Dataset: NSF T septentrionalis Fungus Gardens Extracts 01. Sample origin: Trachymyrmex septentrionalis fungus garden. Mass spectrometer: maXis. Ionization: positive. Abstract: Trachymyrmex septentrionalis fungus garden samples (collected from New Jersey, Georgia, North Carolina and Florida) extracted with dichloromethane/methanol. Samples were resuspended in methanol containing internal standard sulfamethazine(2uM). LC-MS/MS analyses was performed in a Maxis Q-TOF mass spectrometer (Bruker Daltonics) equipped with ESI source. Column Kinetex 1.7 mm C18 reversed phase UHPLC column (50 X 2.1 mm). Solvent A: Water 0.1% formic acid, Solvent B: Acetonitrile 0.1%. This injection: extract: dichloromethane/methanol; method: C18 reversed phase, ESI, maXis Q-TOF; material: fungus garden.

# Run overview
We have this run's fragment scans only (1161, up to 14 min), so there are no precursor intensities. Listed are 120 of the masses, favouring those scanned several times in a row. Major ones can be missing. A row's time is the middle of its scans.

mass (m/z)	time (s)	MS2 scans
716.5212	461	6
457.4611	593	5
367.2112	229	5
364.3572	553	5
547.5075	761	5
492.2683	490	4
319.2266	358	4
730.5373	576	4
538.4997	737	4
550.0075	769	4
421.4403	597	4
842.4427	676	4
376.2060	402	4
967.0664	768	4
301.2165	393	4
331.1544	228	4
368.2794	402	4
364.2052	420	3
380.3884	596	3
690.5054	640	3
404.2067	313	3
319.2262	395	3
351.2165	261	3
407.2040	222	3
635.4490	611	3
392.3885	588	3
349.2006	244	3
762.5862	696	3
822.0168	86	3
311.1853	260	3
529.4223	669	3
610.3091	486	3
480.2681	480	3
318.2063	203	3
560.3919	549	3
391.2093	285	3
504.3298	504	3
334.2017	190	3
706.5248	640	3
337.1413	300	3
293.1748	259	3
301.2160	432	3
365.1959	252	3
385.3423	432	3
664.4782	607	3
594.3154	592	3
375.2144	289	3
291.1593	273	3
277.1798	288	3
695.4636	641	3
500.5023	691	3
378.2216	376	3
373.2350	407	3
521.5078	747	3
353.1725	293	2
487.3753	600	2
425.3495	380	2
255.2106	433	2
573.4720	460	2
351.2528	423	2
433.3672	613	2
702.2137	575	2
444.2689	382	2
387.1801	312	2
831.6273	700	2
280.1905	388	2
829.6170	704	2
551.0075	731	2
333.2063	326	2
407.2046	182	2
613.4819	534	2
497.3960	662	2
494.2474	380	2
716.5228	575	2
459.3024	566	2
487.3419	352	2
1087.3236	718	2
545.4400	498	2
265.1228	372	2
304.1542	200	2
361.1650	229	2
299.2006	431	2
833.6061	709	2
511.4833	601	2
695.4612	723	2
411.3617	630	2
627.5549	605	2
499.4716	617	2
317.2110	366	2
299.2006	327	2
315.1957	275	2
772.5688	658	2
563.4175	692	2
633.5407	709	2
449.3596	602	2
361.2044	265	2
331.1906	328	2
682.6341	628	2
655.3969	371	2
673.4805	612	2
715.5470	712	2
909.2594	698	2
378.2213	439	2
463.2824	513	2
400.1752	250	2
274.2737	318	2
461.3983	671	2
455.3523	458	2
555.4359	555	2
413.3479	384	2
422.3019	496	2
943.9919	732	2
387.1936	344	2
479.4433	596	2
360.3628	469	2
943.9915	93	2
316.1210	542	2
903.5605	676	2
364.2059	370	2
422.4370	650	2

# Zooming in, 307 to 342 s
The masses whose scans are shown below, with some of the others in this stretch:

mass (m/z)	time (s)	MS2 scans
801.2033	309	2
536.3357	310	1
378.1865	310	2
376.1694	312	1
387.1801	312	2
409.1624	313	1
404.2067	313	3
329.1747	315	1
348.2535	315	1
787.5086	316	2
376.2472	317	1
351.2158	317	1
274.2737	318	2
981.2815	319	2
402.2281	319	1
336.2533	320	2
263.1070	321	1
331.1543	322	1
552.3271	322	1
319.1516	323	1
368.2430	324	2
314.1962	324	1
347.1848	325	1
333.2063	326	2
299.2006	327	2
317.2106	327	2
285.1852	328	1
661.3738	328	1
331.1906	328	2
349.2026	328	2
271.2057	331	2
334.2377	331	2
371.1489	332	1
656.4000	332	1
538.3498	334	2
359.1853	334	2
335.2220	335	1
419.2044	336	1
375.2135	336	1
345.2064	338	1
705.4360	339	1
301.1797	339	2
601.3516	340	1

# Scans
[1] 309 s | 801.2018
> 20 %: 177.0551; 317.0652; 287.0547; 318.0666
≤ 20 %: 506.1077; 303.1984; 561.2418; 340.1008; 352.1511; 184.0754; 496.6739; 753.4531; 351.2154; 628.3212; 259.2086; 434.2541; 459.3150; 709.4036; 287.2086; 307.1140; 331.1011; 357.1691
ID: Tentative composition C41H37O17+. Estimated probability 0.67.
Assigned peaks: 177.0551: C10H9O3+; 287.0547: C15H11O6+; 317.0652: C16H13O7+; 331.1011: C14H19O9+; 357.1691: C21H25O5+
Structure candidates for C41H36O17 [M+H]+, most likely first: COc1cc(C=CC(=O)OCC2OC(Oc3c(-c4ccc(O)c(OC)c4)oc4cc(O)cc(O)c4c3=O)C(O)C(OC(=O)C=Cc3ccc(O)cc3)C2O)ccc1O, p=10%; COc1cc(C=CC(=O)OC2C(CO)OC(Oc3c(-c4ccc(O)cc4)oc4cc(O)cc(O)c4c3=O)C(OC(=O)C=Cc3ccc(O)c(OC)c3)C2O)ccc1O, p=5%; COc1cc(C=CC(=O)OCC2OC(Oc3cc(O)c4c(=O)c(O)c(-c5ccc(O)c(OC)c5)oc4c3)C(OC(=O)C=Cc3ccc(O)cc3)C(O)C2O)ccc1O (in silico), p=3%; other, p=82%

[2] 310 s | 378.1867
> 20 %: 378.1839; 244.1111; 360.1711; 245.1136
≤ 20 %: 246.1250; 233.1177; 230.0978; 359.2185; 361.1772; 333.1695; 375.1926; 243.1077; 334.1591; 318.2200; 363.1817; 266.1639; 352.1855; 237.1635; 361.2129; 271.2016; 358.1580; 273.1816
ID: Tentative composition C27H24NO+. A better scan would help confirm this.

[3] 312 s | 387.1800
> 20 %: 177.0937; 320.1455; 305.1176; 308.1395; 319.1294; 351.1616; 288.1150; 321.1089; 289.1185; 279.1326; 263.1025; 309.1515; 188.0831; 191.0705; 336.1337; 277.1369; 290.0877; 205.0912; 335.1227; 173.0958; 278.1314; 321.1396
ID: C22H27O6+; most likely C22H26O6 as [M+H]+. No structure assigned. Much of the strong signal is not assigned to this ion.

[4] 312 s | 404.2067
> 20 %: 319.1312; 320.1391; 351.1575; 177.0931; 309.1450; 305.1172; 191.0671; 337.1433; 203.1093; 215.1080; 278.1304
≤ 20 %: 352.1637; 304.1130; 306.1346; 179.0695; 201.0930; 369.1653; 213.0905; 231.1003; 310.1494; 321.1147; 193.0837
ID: Comes out with scan 3, and the two masses fit one molecule, C22H26O6, as [M+H]+ there and [M+NH4]+ here. That would make the ion C22H30NO6+.
Assigned peaks: 179.0695: C10H11O3+; 213.0905: C14H13O2+; 231.1003: C14H15O3+; 278.1304: C19H18O2+•; 305.1172: C20H17O3+; 306.1346: C16H20NO5+; 319.1312: C21H19O3+; 320.1391: C21H20O3+•; 337.1433: C21H21O4+; 351.1575: C22H23O4+
Structure candidates for C22H26O6 [M+NH4]+, most likely first: Arctigenin methyl ether, COc1ccc(CC2COC(=O)C2Cc2ccc(OC)c(OC)c2)cc1OC, p=16%; other, p=84%

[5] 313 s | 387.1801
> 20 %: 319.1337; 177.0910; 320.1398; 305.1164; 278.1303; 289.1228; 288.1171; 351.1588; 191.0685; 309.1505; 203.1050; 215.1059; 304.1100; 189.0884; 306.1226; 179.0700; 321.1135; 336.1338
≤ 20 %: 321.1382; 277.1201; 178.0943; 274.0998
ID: C22H27O6+; most likely C22H26O6 as [M+H]+. No structure assigned. Estimated probability 0.94.
Assigned peaks: 177.0910: C11H13O2+; 179.0700: C10H11O3+; 215.1059: C14H15O2+; 274.0998: C19H14O2+•; 278.1303: C19H18O2+•; 289.1228: C20H17O2+; 304.1100: C20H16O3+•; 305.1164: C20H17O3+; 319.1337: C21H19O3+; 320.1398: C21H20O3+•; 336.1338: C21H20O4+•; 351.1588: C22H23O4+
Structure candidates for C22H26O6 [M+H]+, most likely first: Arctigenin methyl ether, COc1ccc(CC2COC(=O)C2Cc2ccc(OC)c(OC)c2)cc1OC, p=10%; other, p=90%

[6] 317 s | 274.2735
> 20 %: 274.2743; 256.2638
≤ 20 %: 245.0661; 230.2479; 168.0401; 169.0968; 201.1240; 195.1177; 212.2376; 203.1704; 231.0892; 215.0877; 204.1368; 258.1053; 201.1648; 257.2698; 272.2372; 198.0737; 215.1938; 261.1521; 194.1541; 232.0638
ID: Tentative composition C16H36NO2+.

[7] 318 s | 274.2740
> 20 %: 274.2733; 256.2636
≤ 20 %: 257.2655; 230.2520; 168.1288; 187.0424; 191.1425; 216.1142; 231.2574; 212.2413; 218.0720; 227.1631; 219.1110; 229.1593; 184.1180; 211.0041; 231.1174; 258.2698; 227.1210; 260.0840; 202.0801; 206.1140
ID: Composition C16H36NO2+; not identified further. Estimated probability 0.92.
Assigned peaks: 256.2636: C16H34NO+; 274.2733: precursor

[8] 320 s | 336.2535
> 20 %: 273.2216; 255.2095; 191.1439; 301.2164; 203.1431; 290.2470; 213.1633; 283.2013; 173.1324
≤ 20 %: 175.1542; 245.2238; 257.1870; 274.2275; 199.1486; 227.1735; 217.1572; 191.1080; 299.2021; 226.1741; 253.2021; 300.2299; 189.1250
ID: Composition C20H34NO3+; not identified further.

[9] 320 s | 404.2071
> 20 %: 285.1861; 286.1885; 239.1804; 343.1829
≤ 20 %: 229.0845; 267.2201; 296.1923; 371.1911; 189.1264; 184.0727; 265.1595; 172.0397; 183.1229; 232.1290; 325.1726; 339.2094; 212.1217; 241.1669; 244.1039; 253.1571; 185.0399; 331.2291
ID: Appears at about the same time as scan 3, and the two masses fit one molecule, C22H26O6, as [M+H]+ there and [M+NH4]+ here. So this ion is probably C22H30NO6+.

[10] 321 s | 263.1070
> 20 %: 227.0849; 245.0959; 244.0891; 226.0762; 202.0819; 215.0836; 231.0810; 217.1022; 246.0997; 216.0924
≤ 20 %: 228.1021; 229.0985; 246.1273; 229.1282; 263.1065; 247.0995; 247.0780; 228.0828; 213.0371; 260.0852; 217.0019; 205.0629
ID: C18H15O2+; most likely C18H14O2 as [M+H]+. No structure assigned. Estimated probability 0.91.
Assigned peaks: 216.0924: C17H12+•; 227.0849: C18H11+; 231.0810: C17H11O+; 244.0891: C18H12O+•; 245.0959: C18H13O+; 263.1065: precursor

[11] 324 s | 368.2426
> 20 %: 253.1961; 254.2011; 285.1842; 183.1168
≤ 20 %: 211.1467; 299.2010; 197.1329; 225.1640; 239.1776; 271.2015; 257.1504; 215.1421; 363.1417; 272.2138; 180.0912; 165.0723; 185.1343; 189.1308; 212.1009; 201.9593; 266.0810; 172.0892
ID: Composition C20H34NO5+; not identified further. Estimated probability 0.91.
Assigned peaks: 183.1168: C14H15+; 197.1329: C15H17+; 225.1640: C17H21+; 253.1961: C19H25+; 285.1842: C19H25O2+

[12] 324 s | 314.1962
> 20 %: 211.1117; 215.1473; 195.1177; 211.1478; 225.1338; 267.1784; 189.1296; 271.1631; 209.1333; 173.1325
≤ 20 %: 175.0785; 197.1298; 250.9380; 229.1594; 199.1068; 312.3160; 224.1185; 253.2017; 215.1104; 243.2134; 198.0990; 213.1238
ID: Tentative composition C16H28NO5+. Much of the strong signal is not assigned to this ion.

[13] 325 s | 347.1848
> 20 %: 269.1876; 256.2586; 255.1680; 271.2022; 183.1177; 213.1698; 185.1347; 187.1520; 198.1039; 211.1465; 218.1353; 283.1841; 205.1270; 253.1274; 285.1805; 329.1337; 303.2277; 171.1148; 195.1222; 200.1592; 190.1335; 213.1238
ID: Tentative composition C20H27O5+. Much of the strong signal is not assigned to this ion.

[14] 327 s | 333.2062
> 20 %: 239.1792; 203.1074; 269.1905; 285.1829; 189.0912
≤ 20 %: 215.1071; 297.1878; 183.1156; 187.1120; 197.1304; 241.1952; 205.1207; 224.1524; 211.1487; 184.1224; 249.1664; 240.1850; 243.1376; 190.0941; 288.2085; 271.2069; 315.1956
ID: Composition C20H29O4+; not identified further. Estimated probability 0.97.
Assigned peaks: 187.1120: C13H15O+; 189.0912: C12H13O2+; 203.1074: C13H15O2+; 211.1487: C16H19+; 215.1071: C14H15O2+; 239.1792: C18H23+; 241.1952: C18H25+; 243.1376: C16H19O2+; 269.1905: C19H25O+; 315.1956: C20H27O3+

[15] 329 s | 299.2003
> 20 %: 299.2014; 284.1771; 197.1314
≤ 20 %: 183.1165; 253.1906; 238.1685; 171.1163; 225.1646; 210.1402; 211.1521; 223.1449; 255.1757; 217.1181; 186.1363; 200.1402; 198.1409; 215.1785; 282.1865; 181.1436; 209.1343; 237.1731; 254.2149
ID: Composition C20H27O2+; not identified further. Estimated probability 0.99.
Assigned peaks: 171.1163: C13H15+; 183.1165: C14H15+; 197.1314: C15H17+; 198.1409: C15H18+•; 210.1402: C16H18+•; 215.1785: C16H23+; 225.1646: C17H21+; 284.1771: C19H24O2+•; 299.2014: precursor

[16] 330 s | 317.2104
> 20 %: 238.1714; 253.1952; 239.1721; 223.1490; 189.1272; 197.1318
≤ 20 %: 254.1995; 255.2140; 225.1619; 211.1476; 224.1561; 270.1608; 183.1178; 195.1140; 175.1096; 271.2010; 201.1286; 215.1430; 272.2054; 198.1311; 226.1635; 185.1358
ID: C20H29O3+; most likely C20H28O3 as [M+H]+. No structure assigned. Estimated probability 0.97.
Assigned peaks: 189.1272: C13H17O+; 197.1318: C15H17+; 211.1476: C16H19+; 215.1430: C15H19O+; 223.1490: C17H19+; 238.1714: C18H22+•; 253.1952: C19H25+
Structure candidates for C20H28O3 [M+H]+, most likely first: CC(C)(O)c1ccc2c(c1)CCC1C(C)(C(=O)O)CCCC21C, p=23%; Majusanic acid E, CC(CO)c1ccc2c(c1)CCC1C(C)(C(=O)O)CCCC21C, p=4%; CC(C)c1ccc2c(c1)C(O)CC1C(C)(C(=O)O)CCCC21C, p=4%; other, p=69%

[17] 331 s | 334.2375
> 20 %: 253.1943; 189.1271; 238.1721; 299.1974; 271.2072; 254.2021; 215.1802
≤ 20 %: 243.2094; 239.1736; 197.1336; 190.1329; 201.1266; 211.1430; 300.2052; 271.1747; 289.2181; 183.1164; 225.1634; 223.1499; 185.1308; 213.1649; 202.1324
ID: Appears at about the same time as scan 16, and together they fit one molecule, C20H28O3, as [M+H]+ there and [M+NH4]+ here. That would make the ion C20H32NO3+.
Assigned peaks: 183.1164: C14H15+; 189.1271: C13H17O+; 201.1266: C14H17O+; 215.1802: C16H23+; 225.1634: C17H21+; 238.1721: C18H22+•; 243.2094: C18H27+; 253.1943: C19H25+; 254.2021: C19H26+•

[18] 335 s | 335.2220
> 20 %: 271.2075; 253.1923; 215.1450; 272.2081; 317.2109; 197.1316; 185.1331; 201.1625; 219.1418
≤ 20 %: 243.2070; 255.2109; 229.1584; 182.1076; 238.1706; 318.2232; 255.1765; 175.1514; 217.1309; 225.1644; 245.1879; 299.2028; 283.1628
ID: C20H31O4+; most likely C20H30O4 as [M+H]+. No structure assigned.

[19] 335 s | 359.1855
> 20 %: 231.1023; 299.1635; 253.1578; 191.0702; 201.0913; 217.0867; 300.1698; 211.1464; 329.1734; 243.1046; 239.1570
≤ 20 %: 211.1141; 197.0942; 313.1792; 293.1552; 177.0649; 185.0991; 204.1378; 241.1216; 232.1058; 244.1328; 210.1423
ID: C21H27O5+; most likely C21H26O5 as [M+H]+. No structure assigned. Estimated probability 0.76.
Assigned peaks: 191.0702: C11H11O3+; 201.0913: C13H13O2+; 217.0867: C13H13O3+; 231.1023: C14H15O3+; 241.1216: C16H17O2+; 253.1578: C18H21O+; 299.1635: C19H23O3+; 313.1792: C20H25O3+; 329.1734: C20H25O4+

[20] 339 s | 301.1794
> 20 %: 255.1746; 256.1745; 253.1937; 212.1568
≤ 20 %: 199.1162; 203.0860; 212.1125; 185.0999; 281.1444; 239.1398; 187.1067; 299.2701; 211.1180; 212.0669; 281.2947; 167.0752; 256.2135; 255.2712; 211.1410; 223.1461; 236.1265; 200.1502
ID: Composition C19H25O3+; not identified further.

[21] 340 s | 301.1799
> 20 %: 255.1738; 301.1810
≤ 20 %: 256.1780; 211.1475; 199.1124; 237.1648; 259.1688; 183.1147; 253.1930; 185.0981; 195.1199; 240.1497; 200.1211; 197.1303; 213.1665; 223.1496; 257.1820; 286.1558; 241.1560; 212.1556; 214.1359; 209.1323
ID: Composition C19H25O3+; not identified further. Estimated probability 0.98.
Assigned peaks: 199.1124: C14H15O+; 211.1475: C16H19+; 255.1738: C18H23O+; 259.1688: C17H23O2+; 301.1810: precursor

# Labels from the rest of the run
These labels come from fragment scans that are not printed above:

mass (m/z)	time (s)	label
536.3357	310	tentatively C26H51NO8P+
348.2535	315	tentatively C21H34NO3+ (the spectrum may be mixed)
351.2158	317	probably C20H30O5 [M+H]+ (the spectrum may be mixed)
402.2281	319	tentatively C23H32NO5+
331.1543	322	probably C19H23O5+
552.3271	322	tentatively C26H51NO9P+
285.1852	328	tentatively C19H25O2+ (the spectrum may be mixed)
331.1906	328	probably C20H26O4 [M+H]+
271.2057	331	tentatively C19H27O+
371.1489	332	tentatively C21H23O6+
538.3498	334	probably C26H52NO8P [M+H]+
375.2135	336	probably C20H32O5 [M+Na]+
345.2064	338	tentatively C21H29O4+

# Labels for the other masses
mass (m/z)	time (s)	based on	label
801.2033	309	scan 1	tentatively C41H37O17+
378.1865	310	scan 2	tentatively C27H24NO+
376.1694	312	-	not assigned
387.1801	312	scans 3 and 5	probably C22H26O6 [M+H]+ (the spectrum may be mixed)
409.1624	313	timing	probably [M+Na]+ of the molecule that gives 387.1801 (C22H26O6)
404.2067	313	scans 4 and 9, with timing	probably [M+NH4]+ of the molecule that gives 387.1801 (C22H26O6)
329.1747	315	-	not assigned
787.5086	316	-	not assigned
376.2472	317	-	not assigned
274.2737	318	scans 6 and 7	tentatively C16H36NO2+
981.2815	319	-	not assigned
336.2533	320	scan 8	probably C20H34NO3+
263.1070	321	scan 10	probably C18H14O2 [M+H]+
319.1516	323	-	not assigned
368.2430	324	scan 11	C20H34NO5+
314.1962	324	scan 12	tentatively C16H28NO5+ (the spectrum may be mixed)
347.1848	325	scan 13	tentatively C20H27O5+ (the spectrum may be mixed)
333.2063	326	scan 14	C20H29O4+
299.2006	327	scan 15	C20H27O2+
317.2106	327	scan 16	probably C20H28O3 [M+H]+
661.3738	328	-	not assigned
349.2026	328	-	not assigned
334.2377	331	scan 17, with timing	probably [M+NH4]+ of the molecule that gives 317.2106 (C20H28O3)
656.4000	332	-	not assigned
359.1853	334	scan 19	probably C21H26O5 [M+H]+
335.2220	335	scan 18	probably C20H30O4 [M+H]+
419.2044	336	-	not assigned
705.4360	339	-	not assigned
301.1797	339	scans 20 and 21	probably C19H25O3+
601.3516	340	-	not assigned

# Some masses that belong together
- At 312 s, 3 masses probably come from one molecule, C22H26O6: 387.1801 [M+H]+, 409.1624 [M+Na]+ and 404.2067 [M+NH4]+.
- At 327 s, 2 masses probably come from one molecule, C20H28O3: 317.2106 [M+H]+ and 334.2377 [M+NH4]+.